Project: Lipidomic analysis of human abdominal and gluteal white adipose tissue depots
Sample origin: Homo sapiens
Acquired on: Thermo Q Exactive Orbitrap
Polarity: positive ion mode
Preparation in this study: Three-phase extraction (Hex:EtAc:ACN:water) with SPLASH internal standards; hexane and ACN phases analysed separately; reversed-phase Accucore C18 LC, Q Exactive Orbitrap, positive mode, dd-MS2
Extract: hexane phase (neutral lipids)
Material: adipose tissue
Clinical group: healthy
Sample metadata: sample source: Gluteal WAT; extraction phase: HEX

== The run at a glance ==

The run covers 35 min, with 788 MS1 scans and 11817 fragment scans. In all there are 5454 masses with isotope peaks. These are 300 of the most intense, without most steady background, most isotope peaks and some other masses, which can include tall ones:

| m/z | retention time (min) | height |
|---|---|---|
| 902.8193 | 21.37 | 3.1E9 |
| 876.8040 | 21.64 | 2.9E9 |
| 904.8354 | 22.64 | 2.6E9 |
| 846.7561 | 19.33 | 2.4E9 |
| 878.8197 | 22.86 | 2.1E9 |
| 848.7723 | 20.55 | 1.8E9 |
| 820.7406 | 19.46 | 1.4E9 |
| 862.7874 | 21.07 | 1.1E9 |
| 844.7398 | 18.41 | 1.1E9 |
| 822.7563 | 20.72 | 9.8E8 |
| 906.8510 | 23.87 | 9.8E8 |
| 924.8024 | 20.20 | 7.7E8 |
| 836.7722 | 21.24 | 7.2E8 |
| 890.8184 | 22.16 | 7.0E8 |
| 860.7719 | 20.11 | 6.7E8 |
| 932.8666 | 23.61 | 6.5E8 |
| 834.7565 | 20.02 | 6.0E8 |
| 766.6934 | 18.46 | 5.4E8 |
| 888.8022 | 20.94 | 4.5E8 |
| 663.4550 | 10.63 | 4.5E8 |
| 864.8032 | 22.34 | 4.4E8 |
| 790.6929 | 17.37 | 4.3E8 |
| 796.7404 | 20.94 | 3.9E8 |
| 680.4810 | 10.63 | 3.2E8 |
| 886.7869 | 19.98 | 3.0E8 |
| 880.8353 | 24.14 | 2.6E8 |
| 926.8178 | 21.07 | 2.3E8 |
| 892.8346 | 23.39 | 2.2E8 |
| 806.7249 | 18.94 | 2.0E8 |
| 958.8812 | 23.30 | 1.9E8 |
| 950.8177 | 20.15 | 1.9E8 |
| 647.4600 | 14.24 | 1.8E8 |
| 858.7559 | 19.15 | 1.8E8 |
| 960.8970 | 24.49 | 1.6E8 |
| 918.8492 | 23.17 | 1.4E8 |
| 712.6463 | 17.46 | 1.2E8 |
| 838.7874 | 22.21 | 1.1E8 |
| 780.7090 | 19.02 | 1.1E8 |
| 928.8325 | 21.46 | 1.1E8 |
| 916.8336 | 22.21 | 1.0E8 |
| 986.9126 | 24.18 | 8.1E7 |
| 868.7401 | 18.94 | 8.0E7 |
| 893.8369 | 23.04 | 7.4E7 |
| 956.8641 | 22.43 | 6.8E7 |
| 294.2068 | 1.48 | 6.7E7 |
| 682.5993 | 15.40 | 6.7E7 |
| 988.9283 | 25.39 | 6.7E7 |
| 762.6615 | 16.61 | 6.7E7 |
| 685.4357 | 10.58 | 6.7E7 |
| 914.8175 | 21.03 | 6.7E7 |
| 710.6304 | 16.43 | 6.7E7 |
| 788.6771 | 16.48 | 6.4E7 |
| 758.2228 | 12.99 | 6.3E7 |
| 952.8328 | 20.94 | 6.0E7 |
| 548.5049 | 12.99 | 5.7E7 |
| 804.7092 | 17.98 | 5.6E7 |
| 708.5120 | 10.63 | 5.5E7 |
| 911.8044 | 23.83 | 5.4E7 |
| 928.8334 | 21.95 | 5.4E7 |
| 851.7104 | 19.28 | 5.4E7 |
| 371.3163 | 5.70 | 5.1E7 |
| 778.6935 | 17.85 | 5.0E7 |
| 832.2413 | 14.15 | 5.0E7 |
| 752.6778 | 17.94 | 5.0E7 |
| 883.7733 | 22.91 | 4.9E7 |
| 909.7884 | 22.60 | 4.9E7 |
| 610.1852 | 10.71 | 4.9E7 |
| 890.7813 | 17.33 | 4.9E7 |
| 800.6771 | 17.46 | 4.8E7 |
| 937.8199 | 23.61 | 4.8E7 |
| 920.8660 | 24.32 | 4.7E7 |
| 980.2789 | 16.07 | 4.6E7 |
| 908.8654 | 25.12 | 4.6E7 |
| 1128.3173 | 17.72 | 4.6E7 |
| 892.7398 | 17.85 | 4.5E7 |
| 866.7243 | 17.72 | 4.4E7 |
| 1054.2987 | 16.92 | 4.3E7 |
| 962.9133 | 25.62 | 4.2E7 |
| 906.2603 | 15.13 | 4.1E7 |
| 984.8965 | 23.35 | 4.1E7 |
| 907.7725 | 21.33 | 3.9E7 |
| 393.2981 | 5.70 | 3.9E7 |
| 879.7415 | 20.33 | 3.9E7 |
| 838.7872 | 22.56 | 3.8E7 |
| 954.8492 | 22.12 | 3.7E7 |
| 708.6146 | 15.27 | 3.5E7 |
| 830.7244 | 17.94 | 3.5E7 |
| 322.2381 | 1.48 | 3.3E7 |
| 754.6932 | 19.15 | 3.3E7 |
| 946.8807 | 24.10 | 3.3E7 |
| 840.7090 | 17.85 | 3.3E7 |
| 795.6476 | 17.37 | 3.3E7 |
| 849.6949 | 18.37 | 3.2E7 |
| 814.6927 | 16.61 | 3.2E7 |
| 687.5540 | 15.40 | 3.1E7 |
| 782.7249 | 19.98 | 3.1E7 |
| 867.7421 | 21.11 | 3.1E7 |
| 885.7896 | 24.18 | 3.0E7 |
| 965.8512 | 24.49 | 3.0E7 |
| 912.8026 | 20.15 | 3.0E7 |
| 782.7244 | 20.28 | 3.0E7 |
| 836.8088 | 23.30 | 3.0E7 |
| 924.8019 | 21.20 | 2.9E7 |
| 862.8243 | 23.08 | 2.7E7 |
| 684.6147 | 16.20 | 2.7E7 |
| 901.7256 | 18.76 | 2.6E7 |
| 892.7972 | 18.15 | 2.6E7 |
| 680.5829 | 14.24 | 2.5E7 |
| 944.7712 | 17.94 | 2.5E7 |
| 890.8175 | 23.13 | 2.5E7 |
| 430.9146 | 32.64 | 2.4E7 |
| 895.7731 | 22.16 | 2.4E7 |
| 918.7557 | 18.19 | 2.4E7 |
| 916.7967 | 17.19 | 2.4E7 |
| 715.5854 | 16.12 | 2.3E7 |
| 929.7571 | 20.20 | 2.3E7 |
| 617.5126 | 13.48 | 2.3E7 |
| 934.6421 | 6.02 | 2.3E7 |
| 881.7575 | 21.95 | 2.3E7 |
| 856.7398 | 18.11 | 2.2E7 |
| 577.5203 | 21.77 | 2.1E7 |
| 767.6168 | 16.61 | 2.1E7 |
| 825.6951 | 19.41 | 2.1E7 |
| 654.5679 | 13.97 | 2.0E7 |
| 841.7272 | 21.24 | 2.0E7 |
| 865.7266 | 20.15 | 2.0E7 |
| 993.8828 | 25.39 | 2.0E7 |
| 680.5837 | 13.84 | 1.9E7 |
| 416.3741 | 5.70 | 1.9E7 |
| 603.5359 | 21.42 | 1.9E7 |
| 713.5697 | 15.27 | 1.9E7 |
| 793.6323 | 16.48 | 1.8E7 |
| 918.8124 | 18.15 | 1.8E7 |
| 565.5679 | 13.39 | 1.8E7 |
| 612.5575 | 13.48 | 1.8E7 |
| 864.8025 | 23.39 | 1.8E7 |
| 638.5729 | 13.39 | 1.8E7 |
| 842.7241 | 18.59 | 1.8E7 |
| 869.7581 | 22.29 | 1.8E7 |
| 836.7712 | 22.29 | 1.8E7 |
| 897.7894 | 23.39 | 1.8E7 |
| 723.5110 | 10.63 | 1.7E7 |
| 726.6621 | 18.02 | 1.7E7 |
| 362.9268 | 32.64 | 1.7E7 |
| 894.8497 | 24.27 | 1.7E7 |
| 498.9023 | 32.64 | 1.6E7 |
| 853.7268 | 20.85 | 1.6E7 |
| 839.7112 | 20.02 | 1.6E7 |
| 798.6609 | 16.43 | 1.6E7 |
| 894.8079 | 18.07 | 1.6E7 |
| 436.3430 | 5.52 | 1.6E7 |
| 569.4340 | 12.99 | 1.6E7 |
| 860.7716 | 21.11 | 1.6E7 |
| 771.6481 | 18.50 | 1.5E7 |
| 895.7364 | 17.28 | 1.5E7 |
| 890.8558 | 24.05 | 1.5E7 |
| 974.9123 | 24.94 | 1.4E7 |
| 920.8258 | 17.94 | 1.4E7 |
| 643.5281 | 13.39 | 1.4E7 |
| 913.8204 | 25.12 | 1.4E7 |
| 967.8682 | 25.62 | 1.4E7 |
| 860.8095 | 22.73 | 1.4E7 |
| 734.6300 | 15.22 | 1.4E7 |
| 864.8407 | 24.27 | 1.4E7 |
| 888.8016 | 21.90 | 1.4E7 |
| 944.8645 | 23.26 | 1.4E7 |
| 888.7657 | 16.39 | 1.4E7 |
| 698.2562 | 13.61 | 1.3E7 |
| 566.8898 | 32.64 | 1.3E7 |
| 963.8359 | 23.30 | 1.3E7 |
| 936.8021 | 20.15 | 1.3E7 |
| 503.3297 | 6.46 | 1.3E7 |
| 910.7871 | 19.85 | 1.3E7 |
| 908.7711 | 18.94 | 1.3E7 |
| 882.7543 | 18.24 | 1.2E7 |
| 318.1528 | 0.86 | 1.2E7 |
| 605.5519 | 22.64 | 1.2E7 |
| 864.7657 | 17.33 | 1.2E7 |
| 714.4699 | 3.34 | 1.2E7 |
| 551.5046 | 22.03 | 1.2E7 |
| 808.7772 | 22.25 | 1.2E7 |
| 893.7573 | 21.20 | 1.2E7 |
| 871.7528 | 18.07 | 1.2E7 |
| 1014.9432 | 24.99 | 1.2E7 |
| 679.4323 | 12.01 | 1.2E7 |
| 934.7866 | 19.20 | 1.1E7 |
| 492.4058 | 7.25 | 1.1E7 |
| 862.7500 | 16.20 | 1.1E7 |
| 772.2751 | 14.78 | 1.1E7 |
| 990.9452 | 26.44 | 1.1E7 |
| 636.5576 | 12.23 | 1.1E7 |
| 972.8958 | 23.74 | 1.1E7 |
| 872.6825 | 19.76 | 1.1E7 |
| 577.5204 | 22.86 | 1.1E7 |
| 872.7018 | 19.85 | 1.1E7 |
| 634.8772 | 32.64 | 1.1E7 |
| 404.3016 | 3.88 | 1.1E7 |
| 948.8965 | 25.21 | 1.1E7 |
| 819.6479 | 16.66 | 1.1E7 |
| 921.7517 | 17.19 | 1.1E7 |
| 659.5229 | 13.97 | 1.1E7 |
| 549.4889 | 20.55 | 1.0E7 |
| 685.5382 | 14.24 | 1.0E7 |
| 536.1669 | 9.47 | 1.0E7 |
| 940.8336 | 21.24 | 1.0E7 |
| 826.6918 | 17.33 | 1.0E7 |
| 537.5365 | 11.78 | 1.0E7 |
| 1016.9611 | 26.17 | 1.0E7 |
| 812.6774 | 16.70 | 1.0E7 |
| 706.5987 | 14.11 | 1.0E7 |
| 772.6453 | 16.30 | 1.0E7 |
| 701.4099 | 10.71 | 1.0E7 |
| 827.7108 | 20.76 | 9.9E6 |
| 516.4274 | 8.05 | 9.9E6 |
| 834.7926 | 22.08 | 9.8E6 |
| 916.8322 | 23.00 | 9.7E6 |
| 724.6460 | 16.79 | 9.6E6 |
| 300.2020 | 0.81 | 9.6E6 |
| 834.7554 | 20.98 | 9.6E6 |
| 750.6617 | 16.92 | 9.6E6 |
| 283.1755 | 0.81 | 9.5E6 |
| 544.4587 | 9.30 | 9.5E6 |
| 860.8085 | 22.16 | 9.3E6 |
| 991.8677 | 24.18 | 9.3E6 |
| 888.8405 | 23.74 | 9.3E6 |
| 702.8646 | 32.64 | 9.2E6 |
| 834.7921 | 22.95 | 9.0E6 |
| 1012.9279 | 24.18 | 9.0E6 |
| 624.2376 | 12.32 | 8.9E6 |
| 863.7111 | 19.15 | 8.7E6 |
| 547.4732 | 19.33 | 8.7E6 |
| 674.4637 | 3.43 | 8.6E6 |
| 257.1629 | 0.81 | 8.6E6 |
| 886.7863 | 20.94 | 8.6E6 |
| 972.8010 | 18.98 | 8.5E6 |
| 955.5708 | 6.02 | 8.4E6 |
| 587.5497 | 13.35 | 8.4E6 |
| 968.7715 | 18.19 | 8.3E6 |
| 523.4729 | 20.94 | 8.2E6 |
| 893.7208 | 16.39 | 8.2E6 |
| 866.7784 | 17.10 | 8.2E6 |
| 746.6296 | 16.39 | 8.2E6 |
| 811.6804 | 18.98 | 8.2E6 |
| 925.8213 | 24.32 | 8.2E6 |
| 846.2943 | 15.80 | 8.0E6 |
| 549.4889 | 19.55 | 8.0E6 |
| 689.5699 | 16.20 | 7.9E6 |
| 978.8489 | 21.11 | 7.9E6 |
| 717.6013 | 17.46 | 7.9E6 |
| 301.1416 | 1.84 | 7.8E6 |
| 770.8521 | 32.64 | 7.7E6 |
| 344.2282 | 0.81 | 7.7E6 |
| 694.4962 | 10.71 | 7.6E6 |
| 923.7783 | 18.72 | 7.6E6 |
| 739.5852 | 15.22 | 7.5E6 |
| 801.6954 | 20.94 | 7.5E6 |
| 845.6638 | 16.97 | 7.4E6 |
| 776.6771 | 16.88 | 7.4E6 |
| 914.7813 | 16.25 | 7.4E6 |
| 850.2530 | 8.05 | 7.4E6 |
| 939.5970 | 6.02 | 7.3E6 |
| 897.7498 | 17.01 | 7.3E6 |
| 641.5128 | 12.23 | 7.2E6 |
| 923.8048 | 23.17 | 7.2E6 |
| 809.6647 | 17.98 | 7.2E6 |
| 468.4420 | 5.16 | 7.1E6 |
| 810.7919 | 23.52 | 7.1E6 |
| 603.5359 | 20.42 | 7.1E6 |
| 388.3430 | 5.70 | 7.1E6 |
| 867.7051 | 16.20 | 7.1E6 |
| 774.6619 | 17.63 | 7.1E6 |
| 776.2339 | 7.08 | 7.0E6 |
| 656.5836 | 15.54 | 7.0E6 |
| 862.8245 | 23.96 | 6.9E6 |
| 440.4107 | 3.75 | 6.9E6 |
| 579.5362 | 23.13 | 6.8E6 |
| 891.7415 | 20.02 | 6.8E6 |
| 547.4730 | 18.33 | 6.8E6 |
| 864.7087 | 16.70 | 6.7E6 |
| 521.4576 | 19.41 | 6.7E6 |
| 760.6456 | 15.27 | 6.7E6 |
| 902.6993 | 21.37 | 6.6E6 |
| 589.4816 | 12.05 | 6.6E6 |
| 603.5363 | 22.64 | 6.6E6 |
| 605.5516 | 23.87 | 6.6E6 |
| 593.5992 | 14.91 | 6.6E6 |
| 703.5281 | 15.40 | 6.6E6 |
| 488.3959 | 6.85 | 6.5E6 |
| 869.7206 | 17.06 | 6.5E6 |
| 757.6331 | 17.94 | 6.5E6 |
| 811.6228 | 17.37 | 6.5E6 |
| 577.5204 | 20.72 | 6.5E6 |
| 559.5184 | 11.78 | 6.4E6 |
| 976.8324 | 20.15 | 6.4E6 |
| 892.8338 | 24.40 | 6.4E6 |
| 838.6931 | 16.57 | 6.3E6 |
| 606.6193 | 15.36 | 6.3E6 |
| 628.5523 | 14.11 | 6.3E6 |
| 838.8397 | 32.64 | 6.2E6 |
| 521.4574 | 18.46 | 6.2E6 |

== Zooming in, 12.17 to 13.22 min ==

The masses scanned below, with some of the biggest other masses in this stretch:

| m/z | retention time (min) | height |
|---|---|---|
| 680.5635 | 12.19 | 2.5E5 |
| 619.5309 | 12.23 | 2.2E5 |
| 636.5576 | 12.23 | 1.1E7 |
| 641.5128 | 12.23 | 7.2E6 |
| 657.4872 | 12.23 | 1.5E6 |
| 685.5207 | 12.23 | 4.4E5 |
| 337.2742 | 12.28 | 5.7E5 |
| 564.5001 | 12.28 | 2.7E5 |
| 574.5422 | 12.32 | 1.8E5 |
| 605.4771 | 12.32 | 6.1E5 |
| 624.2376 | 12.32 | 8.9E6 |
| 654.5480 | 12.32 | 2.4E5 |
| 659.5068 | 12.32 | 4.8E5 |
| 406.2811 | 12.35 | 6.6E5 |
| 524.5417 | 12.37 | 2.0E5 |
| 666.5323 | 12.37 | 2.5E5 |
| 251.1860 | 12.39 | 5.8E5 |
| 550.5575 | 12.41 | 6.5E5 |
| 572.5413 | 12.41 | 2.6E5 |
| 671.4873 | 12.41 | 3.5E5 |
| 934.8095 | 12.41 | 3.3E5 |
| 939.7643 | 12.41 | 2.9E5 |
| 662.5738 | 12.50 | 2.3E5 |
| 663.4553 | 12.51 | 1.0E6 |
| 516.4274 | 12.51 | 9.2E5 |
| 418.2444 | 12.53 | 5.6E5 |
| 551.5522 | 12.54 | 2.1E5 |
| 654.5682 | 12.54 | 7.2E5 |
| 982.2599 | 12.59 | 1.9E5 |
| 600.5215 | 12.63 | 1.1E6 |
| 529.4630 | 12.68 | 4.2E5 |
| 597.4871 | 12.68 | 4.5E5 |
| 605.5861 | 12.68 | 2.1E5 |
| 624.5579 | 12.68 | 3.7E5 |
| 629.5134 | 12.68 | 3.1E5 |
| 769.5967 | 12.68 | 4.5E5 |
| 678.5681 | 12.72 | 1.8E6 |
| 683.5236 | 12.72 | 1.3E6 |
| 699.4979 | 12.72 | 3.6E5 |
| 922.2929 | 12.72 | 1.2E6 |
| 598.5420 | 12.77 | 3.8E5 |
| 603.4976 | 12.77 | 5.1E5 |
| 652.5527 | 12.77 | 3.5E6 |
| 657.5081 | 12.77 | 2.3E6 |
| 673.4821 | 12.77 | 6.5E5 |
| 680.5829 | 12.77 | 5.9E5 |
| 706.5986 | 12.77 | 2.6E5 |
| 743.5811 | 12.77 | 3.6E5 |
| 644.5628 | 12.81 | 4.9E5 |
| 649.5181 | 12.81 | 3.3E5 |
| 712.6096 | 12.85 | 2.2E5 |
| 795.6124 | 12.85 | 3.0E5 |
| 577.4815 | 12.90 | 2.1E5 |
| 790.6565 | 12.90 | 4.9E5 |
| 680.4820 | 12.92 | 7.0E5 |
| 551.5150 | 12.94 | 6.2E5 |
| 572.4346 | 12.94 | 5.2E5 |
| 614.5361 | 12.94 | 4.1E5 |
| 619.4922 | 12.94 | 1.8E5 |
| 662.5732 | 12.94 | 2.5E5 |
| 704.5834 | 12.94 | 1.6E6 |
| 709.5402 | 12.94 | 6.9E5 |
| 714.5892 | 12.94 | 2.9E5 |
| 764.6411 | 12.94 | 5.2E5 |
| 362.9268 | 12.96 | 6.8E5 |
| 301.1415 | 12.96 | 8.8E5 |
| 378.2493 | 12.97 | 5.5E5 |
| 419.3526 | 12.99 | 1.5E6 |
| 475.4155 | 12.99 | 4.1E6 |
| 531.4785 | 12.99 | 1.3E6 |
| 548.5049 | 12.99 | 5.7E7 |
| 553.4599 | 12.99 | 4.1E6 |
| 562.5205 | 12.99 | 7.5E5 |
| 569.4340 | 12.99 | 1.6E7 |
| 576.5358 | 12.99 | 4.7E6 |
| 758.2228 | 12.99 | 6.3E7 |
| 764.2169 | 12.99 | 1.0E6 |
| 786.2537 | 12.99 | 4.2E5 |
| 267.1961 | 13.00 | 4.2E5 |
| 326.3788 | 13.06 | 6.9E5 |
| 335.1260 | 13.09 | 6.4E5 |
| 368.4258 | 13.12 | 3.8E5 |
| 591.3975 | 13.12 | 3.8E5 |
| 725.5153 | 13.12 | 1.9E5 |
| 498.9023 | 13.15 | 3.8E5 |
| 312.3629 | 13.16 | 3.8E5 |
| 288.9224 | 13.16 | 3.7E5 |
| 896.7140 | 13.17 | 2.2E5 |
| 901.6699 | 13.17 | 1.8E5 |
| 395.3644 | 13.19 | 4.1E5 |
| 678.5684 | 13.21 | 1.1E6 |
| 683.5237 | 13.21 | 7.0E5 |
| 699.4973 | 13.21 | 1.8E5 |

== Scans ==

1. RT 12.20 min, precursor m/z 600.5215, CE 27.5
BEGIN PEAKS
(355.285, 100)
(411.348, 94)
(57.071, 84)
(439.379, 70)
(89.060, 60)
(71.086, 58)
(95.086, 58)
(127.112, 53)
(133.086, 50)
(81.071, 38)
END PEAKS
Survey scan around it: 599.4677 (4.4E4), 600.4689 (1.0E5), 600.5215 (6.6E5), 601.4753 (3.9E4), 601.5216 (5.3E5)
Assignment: Lipid: TG 32:0 (C35H66O6, [M+NH4]+).
Peaks:
  57.071: C4H9+
  71.086: C5H11+
  81.071: C6H9+
  95.086: C7H11+
  127.112: C8H15O+
  355.285: C21H39O4+
  411.348: C25H47O4+
  439.379: C27H51O4+

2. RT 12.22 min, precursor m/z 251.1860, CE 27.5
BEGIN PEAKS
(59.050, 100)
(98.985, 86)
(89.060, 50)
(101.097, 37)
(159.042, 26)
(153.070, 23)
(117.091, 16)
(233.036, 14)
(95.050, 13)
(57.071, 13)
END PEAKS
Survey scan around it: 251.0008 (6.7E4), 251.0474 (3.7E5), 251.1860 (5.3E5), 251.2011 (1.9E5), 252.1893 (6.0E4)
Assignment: Likely formula C12H26O5 ([M+H]+, ion C12H27O5+). (p = 0.96).
Peaks:
  57.071: C4H9+
  59.050: C3H7O+
  89.060: C4H9O2+
  95.050: C6H7O+
  101.097: C6H13O+
  117.091: C6H13O2+

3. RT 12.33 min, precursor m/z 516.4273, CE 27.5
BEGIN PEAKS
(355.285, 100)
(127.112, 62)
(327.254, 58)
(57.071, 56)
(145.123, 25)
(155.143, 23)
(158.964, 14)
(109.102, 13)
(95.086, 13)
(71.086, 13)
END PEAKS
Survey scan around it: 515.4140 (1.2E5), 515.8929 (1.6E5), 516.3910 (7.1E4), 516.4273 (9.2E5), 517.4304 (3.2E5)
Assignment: Likely formula C29H54O6 ([M+NH4]+, ion C29H58NO6+). (p = 0.98). Likely class: Glycerolipids.
Peaks:
  57.071: C4H9+
  71.086: C5H11+
  95.086: C7H11+
  109.102: C8H13+
  127.112: C8H15O+
  145.123: C8H17O2+
  155.143: C10H19O+
  327.254: C19H35O4+
  355.285: C21H39O4+

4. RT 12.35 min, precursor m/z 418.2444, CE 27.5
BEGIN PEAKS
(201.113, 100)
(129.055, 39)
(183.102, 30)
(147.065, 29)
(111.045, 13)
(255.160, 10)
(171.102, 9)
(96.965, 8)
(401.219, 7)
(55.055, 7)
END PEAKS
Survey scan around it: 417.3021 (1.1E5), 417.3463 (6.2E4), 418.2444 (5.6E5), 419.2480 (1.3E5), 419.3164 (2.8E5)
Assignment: Composition C20H36NO8+; not identified further. (p = 1.00).
Peaks:
  55.055: C4H7+
  111.045: C6H7O2+
  129.055: C6H9O3+
  147.065: C6H11O4+
  171.102: C9H15O3+
  183.102: C10H15O3+
  201.113: C10H17O4+
  255.160: C14H23O4+
  401.219: C20H33O8+

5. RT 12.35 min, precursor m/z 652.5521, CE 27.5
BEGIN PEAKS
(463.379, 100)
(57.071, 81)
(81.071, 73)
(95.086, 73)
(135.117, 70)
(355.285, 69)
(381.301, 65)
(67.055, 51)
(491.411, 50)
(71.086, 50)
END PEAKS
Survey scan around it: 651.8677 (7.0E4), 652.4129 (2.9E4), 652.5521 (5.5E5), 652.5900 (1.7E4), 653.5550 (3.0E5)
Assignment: Level 3: TG 36:2 | C39H70O6 | [M+NH4]+.
Peaks:
  57.071: C4H9+
  67.055: C5H7+
  71.086: C5H11+
  81.071: C6H9+
  95.086: C7H11+
  355.285: C21H39O4+
  381.301: C23H41O4+
  463.379: C29H51O4+
  491.411: C31H55O4+

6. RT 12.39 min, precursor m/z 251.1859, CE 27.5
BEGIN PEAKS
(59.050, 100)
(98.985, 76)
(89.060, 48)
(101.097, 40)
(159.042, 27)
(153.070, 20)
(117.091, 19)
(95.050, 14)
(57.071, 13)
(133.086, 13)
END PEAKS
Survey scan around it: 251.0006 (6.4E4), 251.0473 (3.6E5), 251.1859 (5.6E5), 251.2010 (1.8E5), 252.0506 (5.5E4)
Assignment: Likely formula C12H26O5 ([M+H]+, ion C12H27O5+). (p = 0.97).
Peaks:
  57.071: C4H9+
  59.050: C3H7O+
  89.060: C4H9O2+
  95.050: C6H7O+
  101.097: C6H13O+
  117.091: C6H13O2+
  133.086: C6H13O3+

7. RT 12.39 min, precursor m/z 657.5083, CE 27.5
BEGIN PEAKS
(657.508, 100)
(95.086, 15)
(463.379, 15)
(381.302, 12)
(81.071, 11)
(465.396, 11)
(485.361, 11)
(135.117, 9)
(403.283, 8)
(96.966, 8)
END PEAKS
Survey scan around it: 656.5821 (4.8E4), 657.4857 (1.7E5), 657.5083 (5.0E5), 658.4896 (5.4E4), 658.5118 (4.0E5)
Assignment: Appears at about the same time as scan 5, and the two masses fit one molecule, C39H70O6, as [M+NH4]+ there and [M+Na]+ here. So this ion is probably C39H70NaO6+.
Peaks:
  81.071: C6H9+
  95.086: C7H11+
  381.302: C23H41O4+
  403.283: C23H40NaO4+
  463.379: C27H52NaO4+
  465.396: C29H53O4+
  485.361: C29H50NaO4+
  657.508: precursor

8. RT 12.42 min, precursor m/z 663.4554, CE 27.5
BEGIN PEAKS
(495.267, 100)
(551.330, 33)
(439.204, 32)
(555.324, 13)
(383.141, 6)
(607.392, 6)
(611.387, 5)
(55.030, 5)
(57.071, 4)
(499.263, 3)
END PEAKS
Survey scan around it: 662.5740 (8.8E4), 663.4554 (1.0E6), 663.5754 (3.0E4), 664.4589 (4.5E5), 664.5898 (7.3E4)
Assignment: Tris(2,4-di-tert-butylphenyl)phosphate, C42H63O4P, [M+H]+, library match (level 2). SMILES CC(C)(C)c1ccc(OP(=O)(Oc2ccc(C(C)(C)C)cc2C(C)(C)C)Oc2ccc(C(C)(C)C)cc2C(C)(C)C)c(C(C)(C)C)c1. Belongs to Organic acids and derivatives > Organic phosphoric acids and derivatives.
Peaks:
  383.141: C22H24O4P+
  439.204: C26H32O4P+
  495.267: C30H40O4P+
  551.330: C34H48O4P+
  607.392: C38H56O4P+

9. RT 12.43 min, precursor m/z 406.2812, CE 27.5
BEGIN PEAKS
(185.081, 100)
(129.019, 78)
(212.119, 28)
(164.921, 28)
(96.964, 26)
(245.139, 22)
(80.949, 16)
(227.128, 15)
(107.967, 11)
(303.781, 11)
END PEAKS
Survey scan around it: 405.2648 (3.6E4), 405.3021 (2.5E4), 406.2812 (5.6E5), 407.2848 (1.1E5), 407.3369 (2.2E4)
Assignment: Likely formula C20H36O7 ([M+NH4]+, ion C20H40NO7+). (p = 0.93). Likely class: Carboxylic acids and derivatives.
Possible structures for C20H36O7 [M+NH4]+ (probability):
  CCCCCCOC(=O)C(O)(CC(=O)OCCCC)CC(=O)OCCCC 20%
  CCCCCCOC(=O)CC(O)(CC(=O)OCCCC)C(=O)OCCCC (in silico) 12%
  other 68%
Peaks:
  129.019: C5H5O4+
  185.081: C9H13O4+
  245.139: C12H21O5+

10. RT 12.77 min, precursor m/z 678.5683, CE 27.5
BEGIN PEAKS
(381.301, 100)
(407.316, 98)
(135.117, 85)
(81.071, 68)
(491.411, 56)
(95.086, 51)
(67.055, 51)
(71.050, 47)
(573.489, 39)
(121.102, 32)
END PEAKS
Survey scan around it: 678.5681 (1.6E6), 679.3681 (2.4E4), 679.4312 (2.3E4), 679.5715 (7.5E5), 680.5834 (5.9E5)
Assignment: Lipid: TG 38:3 (C41H72O6, [M+NH4]+).
Peaks:
  67.055: C5H7+
  71.050: C4H7O+
  81.071: C6H9+
  95.086: C7H11+
  381.301: C23H41O4+
  407.316: C25H43O4+
  491.411: C31H55O4+
  573.489: C37H65O4+

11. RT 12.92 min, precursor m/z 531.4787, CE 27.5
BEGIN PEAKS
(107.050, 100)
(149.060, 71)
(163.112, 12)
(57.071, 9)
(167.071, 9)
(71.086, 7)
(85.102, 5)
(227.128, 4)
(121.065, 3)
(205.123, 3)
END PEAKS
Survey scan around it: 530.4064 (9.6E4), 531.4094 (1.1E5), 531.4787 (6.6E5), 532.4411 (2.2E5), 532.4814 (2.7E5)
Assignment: Likely Irganox 1076, CCCCCCCCCCCCCCCCCCOC(=O)CCc1cc(C(C)(C)C)c(O)c(C(C)(C)C)c1 or a close isomer (C35H62O3, [M+H]+). (p = 0.77). Likely class: Fatty Acyls.
Peaks:
  57.071: C4H9+
  71.086: C5H11+
  85.102: C6H13+
  107.050: C7H7O+
  149.060: C9H9O2+
  163.112: C11H15O+
  167.071: C9H11O3+

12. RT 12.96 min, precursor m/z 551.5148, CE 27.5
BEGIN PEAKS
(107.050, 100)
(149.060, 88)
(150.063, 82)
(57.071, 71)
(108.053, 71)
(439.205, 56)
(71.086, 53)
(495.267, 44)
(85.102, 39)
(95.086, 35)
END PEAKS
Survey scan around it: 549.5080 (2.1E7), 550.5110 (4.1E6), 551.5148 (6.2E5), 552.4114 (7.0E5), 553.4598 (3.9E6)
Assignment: Small ions: 107.050 C7H7O+, 95.086 C7H11+, 85.102 C6H13+, 71.086 C5H11+, 57.071 C4H9+. No confident formula. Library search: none.

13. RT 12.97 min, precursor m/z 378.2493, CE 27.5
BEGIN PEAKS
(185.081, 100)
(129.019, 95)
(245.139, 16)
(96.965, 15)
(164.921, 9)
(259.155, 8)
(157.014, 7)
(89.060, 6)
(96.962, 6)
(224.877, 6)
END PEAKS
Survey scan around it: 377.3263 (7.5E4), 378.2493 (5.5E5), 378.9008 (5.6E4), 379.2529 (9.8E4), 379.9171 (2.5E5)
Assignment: Likely Tributyl citrate, CCCCOC(=O)CC(O)(CC(=O)OCCCC)C(=O)OCCCC (C18H32O7, [M+NH4]+). (p = 0.72). Likely class: Carboxylic acids and derivatives.
Possible structures for C18H32O7 [M+NH4]+ (probability):
  Tributyl citrate, CCCCOC(=O)CC(O)(CC(=O)OCCCC)C(=O)OCCCC 72%
  tris(2-methylpropyl) 2-hydroxypropane-1,2,3-tricarboxylate, CC(C)COC(=O)CC(O)(CC(=O)OCC(C)C)C(=O)OCC(C)C 5%
  dibutyl 2-(1-butylperoxyethenyl)-2-hydroxybutanedioate, C=C(OOCCCC)C(O)(CC(=O)OCCCC)C(=O)OCCCC 3%
  other 20%
Peaks:
  89.060: C4H9O2+
  129.019: C5H5O4+
  157.014: C6H5O5+
  185.081: C9H13O4+
  245.139: C12H21O5+ (*C(O)(CC(=O)OCCCC)C(=O)OCCCC)
  259.155: C13H23O5+

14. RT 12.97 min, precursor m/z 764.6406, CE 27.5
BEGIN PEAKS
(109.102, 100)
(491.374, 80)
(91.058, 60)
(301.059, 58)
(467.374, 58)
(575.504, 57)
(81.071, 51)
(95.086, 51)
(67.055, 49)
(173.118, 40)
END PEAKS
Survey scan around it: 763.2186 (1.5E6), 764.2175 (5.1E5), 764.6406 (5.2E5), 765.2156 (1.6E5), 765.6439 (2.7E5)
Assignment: Best ion formula, uncertain: C46H86NO7+. (p = 0.76) The spectrum may be mixed.
Peaks:
  67.055: C5H7+
  81.071: C6H9+
  95.086: C7H11+
  109.102: C8H13+
  173.118: C9H17O3+
  467.374: C28H51O5+
  491.374: C30H51O5+
  575.504: C37H67O4+

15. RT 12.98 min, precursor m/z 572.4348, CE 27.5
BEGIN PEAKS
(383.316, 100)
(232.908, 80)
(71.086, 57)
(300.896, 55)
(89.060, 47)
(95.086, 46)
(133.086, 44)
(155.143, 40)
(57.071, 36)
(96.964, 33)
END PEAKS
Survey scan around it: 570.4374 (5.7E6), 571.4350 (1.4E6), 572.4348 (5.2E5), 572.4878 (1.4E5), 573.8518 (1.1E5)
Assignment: Small ions: 95.086 C7H11+, 89.060 C4H9O2+, 71.086 C5H11+, 57.071 C4H9+. Possible markers: 89.060 (polyethylene glycol unit). No confident formula. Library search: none.

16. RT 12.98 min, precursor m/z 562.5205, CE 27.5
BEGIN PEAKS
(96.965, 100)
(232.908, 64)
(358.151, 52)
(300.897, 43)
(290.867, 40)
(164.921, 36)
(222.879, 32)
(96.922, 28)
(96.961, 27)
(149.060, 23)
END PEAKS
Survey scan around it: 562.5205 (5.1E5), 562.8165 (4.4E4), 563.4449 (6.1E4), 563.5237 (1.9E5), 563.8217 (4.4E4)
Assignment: Reads as inorganic or metal-containing ion. (p = 0.80)

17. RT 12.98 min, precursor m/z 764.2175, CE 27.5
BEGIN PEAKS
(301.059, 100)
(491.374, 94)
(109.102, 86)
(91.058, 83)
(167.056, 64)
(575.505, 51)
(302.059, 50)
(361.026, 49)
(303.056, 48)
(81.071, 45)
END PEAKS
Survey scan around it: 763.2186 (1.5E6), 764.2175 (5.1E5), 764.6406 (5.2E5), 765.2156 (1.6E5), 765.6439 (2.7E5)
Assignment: Small ions: 109.102 C8H13+, 81.071 C6H9+. No confident formula. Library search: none. The spectrum may be mixed.

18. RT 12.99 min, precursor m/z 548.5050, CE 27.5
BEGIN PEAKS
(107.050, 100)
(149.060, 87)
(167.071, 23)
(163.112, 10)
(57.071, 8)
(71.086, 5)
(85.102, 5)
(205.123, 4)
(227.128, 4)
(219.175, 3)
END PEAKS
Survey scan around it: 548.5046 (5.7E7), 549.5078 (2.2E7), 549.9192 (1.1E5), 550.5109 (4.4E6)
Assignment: Elutes with scan 11, and the two masses fit one molecule, C35H62O3, as [M+H]+ there and [M+NH4]+ here. Likely Irganox 1076, CCCCCCCCCCCCCCCCCCOC(=O)CCc1cc(C(C)(C)C)c(O)c(C(C)(C)C)c1 or a close isomer (C35H62O3, [M+NH4]+). (p = 0.83). Likely class: Fatty Acyls.
Peaks:
  57.071: C4H9+
  71.086: C5H11+
  85.102: C6H13+
  107.050: C7H7O+
  149.060: C9H9O2+
  163.112: C11H15O+
  167.071: C9H11O3+

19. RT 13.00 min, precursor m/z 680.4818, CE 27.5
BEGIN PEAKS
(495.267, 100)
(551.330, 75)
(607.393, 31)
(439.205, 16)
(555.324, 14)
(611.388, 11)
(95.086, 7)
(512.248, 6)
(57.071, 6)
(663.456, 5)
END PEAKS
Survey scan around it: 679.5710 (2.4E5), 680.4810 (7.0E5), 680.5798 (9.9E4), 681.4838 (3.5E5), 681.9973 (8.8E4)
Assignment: Tentatively Tris(2,4-di-tert-butylphenyl)phosphate, CC(C)(C)c1ccc(OP(=O)(Oc2ccc(C(C)(C)C)cc2C(C)(C)C)Oc2ccc(C(C)(C)C)cc2C(C)(C)C)c(C(C)(C)C)c1 or a related isomer (C42H63O4P, [M+NH4]+). (p = 0.62). Likely class: Organic phosphoric acids and derivatives.
Possible structures for C42H63O4P [M+NH4]+ (probability):
  Tris(2,4-di-tert-butylphenyl)phosphate, CC(C)(C)c1ccc(OP(=O)(Oc2ccc(C(C)(C)C)cc2C(C)(C)C)Oc2ccc(C(C)(C)C)cc2C(C)(C)C)c(C(C)(C)C)c1 31%
  other 69%
Peaks:
  57.071: C4H9+
  95.086: C7H11+
  439.205: C26H32O4P+
  495.267: C30H40O4P+
  551.330: C34H48O4P+
  607.393: C38H56O4P+
  663.456: C42H64O4P+

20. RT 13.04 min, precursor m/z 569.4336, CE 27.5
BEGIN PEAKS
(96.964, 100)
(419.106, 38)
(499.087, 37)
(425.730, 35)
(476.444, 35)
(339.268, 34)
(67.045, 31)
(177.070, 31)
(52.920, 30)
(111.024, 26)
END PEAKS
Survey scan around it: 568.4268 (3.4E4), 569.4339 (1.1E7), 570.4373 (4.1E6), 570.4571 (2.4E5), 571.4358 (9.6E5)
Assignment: Elutes with scan 11, and together they fit one molecule, C35H62O3, as [M+H]+ there and [M+K]+ here. That would make the ion C35H62KO3+.

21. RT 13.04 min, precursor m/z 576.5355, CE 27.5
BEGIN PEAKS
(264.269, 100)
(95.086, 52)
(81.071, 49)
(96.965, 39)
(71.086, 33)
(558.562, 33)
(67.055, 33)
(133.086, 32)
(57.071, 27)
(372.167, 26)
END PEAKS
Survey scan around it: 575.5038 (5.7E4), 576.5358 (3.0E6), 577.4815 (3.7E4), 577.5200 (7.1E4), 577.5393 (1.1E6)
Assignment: Best ion formula, uncertain: C37H70NO3+. (p = 0.86).
Peaks:
  57.071: C4H9+
  67.055: C5H7+
  71.086: C5H11+
  81.071: C6H9+
  95.086: C7H11+
  264.269: C18H34N+

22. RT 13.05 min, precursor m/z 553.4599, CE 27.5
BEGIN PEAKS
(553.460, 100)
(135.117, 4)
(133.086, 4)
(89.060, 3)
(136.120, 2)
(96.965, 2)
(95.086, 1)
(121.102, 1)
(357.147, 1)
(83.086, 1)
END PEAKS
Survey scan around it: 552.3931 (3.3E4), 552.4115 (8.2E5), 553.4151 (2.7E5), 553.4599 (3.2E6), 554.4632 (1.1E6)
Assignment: Elutes with scan 11, and the two masses fit one molecule, C35H62O3, as [M+H]+ there and [M+Na]+ here. So this ion is probably C35H62NaO3+.
Possible structures for C35H62O3 [M+Na]+ (probability):
  Irganox 1076, CCCCCCCCCCCCCCCCCCOC(=O)CCc1cc(C(C)(C)C)c(O)c(C(C)(C)C)c1 22%
  other 78%
Peaks:
  83.086: C6H11+
  95.086: C7H11+
  553.460: precursor

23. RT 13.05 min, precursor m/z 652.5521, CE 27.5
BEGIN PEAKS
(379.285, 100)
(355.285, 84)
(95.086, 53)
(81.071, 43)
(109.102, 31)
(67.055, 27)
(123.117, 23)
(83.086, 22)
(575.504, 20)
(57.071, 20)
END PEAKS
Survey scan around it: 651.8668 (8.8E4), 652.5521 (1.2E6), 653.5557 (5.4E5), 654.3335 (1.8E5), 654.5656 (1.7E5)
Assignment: [M+NH4]+ of TG 36:2, C39H70O6 (rule-based lipid annotation). Only the total of carbons and double bonds is known.
Peaks:
  57.071: C4H9+
  67.055: C5H7+
  81.071: C6H9+
  83.086: C6H11+
  95.086: C7H11+
  109.102: C8H13+
  355.285: C21H39O4+
  379.285: C23H39O4+
  575.504: C37H67O4+

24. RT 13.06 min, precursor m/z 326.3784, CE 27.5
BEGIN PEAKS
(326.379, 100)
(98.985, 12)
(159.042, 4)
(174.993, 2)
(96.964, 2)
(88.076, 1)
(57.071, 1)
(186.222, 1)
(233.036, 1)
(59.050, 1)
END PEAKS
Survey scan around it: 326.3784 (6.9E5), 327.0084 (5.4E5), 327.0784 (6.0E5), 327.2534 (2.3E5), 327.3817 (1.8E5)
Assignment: Best ion formula, uncertain: C22H48N+.

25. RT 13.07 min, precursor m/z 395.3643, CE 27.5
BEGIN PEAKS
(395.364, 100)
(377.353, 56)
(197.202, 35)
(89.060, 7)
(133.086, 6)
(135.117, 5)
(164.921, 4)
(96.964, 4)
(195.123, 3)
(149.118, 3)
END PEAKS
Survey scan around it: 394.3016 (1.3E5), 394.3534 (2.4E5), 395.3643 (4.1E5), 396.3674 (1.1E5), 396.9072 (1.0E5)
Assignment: Best ion formula, uncertain: C24H47N2O2+. (p = 0.78).
Possible structures for C24H46N2O2 [M+H]+ (probability):
  1,14-diazacyclohexacosane-2,15-dione, O=C1CCCCCCCCCCCNC(=O)CCCCCCCCCCCN1 35%
  other 65%
Peaks:
  197.202: C12H25N2+
  377.353: C24H45N2O+
  395.364: precursor

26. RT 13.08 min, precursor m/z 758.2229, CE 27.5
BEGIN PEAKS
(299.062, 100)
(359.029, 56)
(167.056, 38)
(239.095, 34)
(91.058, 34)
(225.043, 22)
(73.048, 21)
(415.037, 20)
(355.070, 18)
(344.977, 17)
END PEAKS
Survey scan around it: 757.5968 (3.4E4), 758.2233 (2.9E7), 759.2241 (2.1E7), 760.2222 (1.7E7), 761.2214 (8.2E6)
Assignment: Reads as siloxane background ion. (p = 0.95)

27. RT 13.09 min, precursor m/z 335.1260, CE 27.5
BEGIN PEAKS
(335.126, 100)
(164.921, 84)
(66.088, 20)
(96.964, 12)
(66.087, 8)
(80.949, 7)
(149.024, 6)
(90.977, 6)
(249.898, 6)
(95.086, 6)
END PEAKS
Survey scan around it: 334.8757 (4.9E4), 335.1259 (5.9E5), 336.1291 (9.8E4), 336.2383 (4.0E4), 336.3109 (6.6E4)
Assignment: Composition C19H20NaO4+; not identified further. Another ion of the same compound would help confirm this. Much of the strong signal is not assigned to this ion.

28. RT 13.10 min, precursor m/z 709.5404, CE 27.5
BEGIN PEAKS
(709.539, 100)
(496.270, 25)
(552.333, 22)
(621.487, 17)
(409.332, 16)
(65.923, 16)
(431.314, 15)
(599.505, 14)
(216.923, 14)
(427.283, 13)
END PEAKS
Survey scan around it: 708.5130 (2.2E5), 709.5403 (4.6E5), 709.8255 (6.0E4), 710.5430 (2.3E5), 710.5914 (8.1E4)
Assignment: Composition C43H74NaO6+; not identified further. (p = 0.96). Likely class: Glycerolipids. Another ion of the same compound would help confirm this.
Peaks:
  427.283: C25H40NaO4+
  431.314: C25H44NaO4+
  621.487: C39H66NaO4+
  709.539: precursor

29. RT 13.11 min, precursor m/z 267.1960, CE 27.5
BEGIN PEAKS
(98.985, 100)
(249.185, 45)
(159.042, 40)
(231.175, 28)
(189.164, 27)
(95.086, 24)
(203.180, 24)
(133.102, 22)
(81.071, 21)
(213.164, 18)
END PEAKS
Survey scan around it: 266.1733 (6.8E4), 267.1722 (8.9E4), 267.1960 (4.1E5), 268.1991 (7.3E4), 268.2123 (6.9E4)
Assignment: Composition C16H27O3+; not identified further. (p = 0.96).
Peaks:
  81.071: C6H9+
  95.086: C7H11+
  133.102: C10H13+
  189.164: C14H21+
  203.180: C15H23+
  213.164: C16H21+
  231.175: C16H23O+
  249.185: C16H25O2+

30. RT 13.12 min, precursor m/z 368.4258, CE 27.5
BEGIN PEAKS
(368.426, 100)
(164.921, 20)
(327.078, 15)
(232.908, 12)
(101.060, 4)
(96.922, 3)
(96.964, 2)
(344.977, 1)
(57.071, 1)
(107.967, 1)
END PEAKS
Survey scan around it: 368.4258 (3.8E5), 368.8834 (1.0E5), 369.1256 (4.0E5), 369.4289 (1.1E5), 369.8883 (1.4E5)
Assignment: Best ion formula, uncertain: C25H54N+.

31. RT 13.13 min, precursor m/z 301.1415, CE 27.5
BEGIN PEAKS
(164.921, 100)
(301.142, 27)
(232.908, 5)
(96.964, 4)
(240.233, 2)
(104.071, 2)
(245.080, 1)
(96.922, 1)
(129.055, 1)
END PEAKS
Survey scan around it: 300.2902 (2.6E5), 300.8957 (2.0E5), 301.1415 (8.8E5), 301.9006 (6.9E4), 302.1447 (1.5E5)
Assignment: Composition C16H22NaO4+; not identified further. Another ion of the same compound would help confirm this. Much of the strong signal is not assigned to this ion.

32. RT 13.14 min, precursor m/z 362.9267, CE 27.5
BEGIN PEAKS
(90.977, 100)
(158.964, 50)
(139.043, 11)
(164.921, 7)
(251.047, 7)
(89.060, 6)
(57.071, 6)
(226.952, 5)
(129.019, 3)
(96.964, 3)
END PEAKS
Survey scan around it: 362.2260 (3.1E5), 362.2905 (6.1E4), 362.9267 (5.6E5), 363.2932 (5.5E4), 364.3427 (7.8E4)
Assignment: Reads as salt cluster ion. (p = 0.94)

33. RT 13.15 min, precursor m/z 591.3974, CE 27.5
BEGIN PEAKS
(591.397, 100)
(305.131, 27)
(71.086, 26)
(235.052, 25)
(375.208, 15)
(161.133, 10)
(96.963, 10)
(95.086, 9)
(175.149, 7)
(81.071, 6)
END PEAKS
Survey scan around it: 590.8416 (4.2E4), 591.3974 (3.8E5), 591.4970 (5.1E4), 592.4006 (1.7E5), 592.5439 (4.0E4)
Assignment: Small ions: 161.133 C12H17+, 95.086 C7H11+, 81.071 C6H9+, 71.086 C5H11+. No confident formula. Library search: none.

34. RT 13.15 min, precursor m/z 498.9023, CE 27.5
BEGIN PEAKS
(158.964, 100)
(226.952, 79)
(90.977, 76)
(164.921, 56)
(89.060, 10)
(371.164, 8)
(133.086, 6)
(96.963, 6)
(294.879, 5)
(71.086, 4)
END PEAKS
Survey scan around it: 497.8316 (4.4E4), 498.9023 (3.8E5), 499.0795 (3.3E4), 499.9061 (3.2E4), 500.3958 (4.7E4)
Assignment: Reads as salt cluster ion. (p = 0.80)

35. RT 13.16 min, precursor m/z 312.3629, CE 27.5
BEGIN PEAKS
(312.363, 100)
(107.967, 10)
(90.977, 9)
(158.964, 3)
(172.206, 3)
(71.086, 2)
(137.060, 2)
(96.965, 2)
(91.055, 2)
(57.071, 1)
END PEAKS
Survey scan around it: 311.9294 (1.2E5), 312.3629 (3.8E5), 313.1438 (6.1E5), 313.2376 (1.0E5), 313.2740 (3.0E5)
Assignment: Small ions: 172.206 C11H26N+, 91.055 C7H7+, 71.086 C5H11+, 57.071 C4H9+. Possible markers: 91.055 (benzyl or tropylium). No confident formula. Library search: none. The spectrum may be mixed.

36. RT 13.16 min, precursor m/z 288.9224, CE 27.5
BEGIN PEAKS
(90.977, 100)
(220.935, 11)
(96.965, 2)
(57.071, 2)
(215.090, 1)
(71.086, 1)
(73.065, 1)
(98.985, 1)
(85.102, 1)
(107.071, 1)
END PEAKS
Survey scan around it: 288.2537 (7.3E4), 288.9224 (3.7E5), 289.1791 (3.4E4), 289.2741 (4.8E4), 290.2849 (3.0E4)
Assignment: Reads as inorganic or metal-containing ion. (p = 0.80)

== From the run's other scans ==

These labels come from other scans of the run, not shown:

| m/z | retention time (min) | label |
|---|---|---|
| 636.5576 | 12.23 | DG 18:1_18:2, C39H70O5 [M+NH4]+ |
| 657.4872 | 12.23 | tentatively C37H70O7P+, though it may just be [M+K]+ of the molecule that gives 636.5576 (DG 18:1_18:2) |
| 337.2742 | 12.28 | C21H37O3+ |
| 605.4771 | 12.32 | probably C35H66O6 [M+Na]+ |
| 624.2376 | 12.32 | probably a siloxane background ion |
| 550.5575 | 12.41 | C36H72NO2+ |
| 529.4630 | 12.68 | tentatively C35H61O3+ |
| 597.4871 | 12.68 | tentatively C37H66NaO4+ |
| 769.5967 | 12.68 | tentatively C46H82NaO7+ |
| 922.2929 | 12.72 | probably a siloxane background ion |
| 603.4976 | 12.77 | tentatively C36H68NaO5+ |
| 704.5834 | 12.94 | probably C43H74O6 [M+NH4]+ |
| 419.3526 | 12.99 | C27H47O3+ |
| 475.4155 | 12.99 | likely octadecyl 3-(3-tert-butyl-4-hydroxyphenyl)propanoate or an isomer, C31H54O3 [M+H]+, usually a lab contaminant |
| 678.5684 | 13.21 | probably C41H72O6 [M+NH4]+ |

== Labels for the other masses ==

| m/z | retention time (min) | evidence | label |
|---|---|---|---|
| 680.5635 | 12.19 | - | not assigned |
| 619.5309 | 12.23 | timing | probably [M+H]+ of the molecule that gives 636.5576 (DG 18:1_18:2) |
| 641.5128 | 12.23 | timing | probably [M+Na]+ of the molecule that gives 636.5576 (DG 18:1_18:2) |
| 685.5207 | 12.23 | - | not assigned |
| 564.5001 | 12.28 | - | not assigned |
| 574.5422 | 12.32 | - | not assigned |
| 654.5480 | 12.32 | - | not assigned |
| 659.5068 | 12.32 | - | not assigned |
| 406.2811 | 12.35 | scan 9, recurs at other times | probably C20H36O7 [M+NH4]+ (perhaps background, or a peak's tail) |
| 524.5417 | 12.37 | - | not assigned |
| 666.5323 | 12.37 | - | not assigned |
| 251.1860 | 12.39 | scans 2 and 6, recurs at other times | probably C12H26O5 [M+H]+ (perhaps background, or a peak's tail) |
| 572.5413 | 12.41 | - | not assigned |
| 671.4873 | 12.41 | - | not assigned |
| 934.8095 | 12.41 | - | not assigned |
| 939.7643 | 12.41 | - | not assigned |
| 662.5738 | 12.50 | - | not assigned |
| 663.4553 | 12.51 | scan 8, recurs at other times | putatively Tris(2,4-di-tert-butylphenyl)phosphate, C42H63O4P [M+H]+, usually a lab contaminant (perhaps background, or a peak's tail) |
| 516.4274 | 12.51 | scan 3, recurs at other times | probably C29H54O6 [M+NH4]+ (perhaps background, or a peak's tail) |
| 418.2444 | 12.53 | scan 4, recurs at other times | C20H36NO8+ (perhaps background, or a peak's tail) |
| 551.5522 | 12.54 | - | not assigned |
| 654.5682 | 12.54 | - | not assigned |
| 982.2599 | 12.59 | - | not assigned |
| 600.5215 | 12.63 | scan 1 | TG 32:0, C35H66O6 [M+NH4]+ |
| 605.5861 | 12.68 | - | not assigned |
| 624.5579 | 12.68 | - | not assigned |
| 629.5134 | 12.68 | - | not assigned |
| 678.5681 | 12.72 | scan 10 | TG 38:3, C41H72O6 [M+NH4]+ |
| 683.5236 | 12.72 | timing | probably [M+Na]+ of the molecule that gives 678.5681 (TG 38:3) |
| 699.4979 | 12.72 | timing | probably [M+K]+ of the molecule that gives 678.5681 (TG 38:3) |
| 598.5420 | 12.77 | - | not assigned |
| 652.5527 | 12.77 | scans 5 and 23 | TG 36:2, C39H70O6 [M+NH4]+ |
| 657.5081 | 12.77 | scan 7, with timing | probably [M+Na]+ of the molecule that gives 652.5527 (TG 36:2) |
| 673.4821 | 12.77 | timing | probably [M+K]+ of the molecule that gives 652.5527 (TG 36:2) |
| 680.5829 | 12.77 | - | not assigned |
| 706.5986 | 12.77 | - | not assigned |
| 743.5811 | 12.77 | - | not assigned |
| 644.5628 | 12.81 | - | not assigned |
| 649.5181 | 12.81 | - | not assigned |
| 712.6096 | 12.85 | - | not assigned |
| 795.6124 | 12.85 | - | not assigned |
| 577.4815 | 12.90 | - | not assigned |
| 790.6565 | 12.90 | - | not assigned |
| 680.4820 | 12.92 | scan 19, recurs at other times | tentatively Tris(2,4-di-tert-butylphenyl)phosphate or an isomer, C42H63O4P [M+NH4]+, usually a lab contaminant (perhaps background, or a peak's tail) |
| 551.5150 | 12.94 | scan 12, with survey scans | probably an isotope peak of 548.5049 |
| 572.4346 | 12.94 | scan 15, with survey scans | probably an isotope peak of 569.4340 |
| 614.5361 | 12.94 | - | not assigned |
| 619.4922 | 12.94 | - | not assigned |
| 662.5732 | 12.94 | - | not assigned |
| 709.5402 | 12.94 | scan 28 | probably C43H74NaO6+ |
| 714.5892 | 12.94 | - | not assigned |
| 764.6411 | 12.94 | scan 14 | tentatively C46H86NO7+ (the spectrum may be mixed) |
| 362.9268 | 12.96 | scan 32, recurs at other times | probably a salt cluster ion (perhaps background, or a peak's tail) |
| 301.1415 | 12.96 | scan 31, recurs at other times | probably C16H22NaO4+ (the spectrum may be mixed) (perhaps background, or a peak's tail) |
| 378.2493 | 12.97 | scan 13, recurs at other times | likely Tributyl citrate, C18H32O7 [M+NH4]+, usually a lab contaminant (perhaps background, or a peak's tail) |
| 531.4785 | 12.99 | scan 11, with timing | probably [M+H]+ of the molecule that gives 548.5049 (likely Irganox 1076 or an isomer), usually a lab contaminant |
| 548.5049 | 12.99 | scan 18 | likely Irganox 1076 or an isomer, C35H62O3 [M+NH4]+, usually a lab contaminant |
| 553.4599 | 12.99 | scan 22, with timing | probably [M+Na]+ of the molecule that gives 548.5049 (likely Irganox 1076 or an isomer), usually a lab contaminant |
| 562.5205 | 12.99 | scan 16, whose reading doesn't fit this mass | not assigned |
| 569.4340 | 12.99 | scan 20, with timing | probably [M+K]+ of the molecule that gives 548.5049 (likely Irganox 1076 or an isomer), usually a lab contaminant |
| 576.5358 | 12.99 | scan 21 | tentatively C37H70NO3+ |
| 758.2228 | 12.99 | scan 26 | probably a siloxane background ion |
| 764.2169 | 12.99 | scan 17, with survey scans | probably an isotope peak of 762.2192 |
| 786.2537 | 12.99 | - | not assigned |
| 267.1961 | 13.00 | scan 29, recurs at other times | C16H27O3+ (perhaps background, or a peak's tail) |
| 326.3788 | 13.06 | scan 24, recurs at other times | tentatively C22H48N+ (perhaps background, or a peak's tail) |
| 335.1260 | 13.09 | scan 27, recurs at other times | probably C19H20NaO4+ (the spectrum may be mixed) (perhaps background, or a peak's tail) |
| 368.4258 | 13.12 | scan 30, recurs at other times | tentatively C25H54N+ (perhaps background, or a peak's tail) |
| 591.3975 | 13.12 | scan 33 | not assigned |
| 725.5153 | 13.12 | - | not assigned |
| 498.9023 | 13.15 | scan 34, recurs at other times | probably a salt cluster ion (perhaps background, or a peak's tail) |
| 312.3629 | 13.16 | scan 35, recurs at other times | not assigned (perhaps background, or a peak's tail) |
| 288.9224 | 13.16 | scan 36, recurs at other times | probably an inorganic or metal-containing ion (perhaps background, or a peak's tail) |
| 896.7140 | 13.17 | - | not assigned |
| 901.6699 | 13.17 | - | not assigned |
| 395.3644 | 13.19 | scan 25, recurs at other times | tentatively C24H47N2O2+ (perhaps background, or a peak's tail) |
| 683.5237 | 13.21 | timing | probably [M+Na]+ of the molecule that gives 678.5684 (C41H72O6) |
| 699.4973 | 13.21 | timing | probably [M+K]+ of the molecule that gives 678.5684 (C41H72O6) |

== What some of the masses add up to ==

- At 12.23 min, 3 masses probably come from one molecule, DG 18:1_18:2 (C39H70O5): 636.5576 [M+NH4]+, 619.5309 [M+H]+ and 641.5128 [M+Na]+.
- At 12.72 min, 3 masses probably come from one molecule, TG 38:3 (C41H72O6): 678.5681 [M+NH4]+, 683.5236 [M+Na]+ and 699.4979 [M+K]+.
- At 12.77 min, 3 masses probably come from one molecule, TG 36:2 (C39H70O6): 652.5527 [M+NH4]+, 657.5081 [M+Na]+ and 673.4821 [M+K]+.
- At 12.99 min, 4 masses probably come from one molecule, likely Irganox 1076 or an isomer (C35H62O3), usually a lab contaminant: 548.5049 [M+NH4]+, 531.4785 [M+H]+, 553.4599 [M+Na]+ and 569.4340 [M+K]+.
- At 13.21 min, 3 masses probably come from one molecule, C41H72O6: 678.5684 [M+NH4]+, 683.5237 [M+Na]+ and 699.4973 [M+K]+.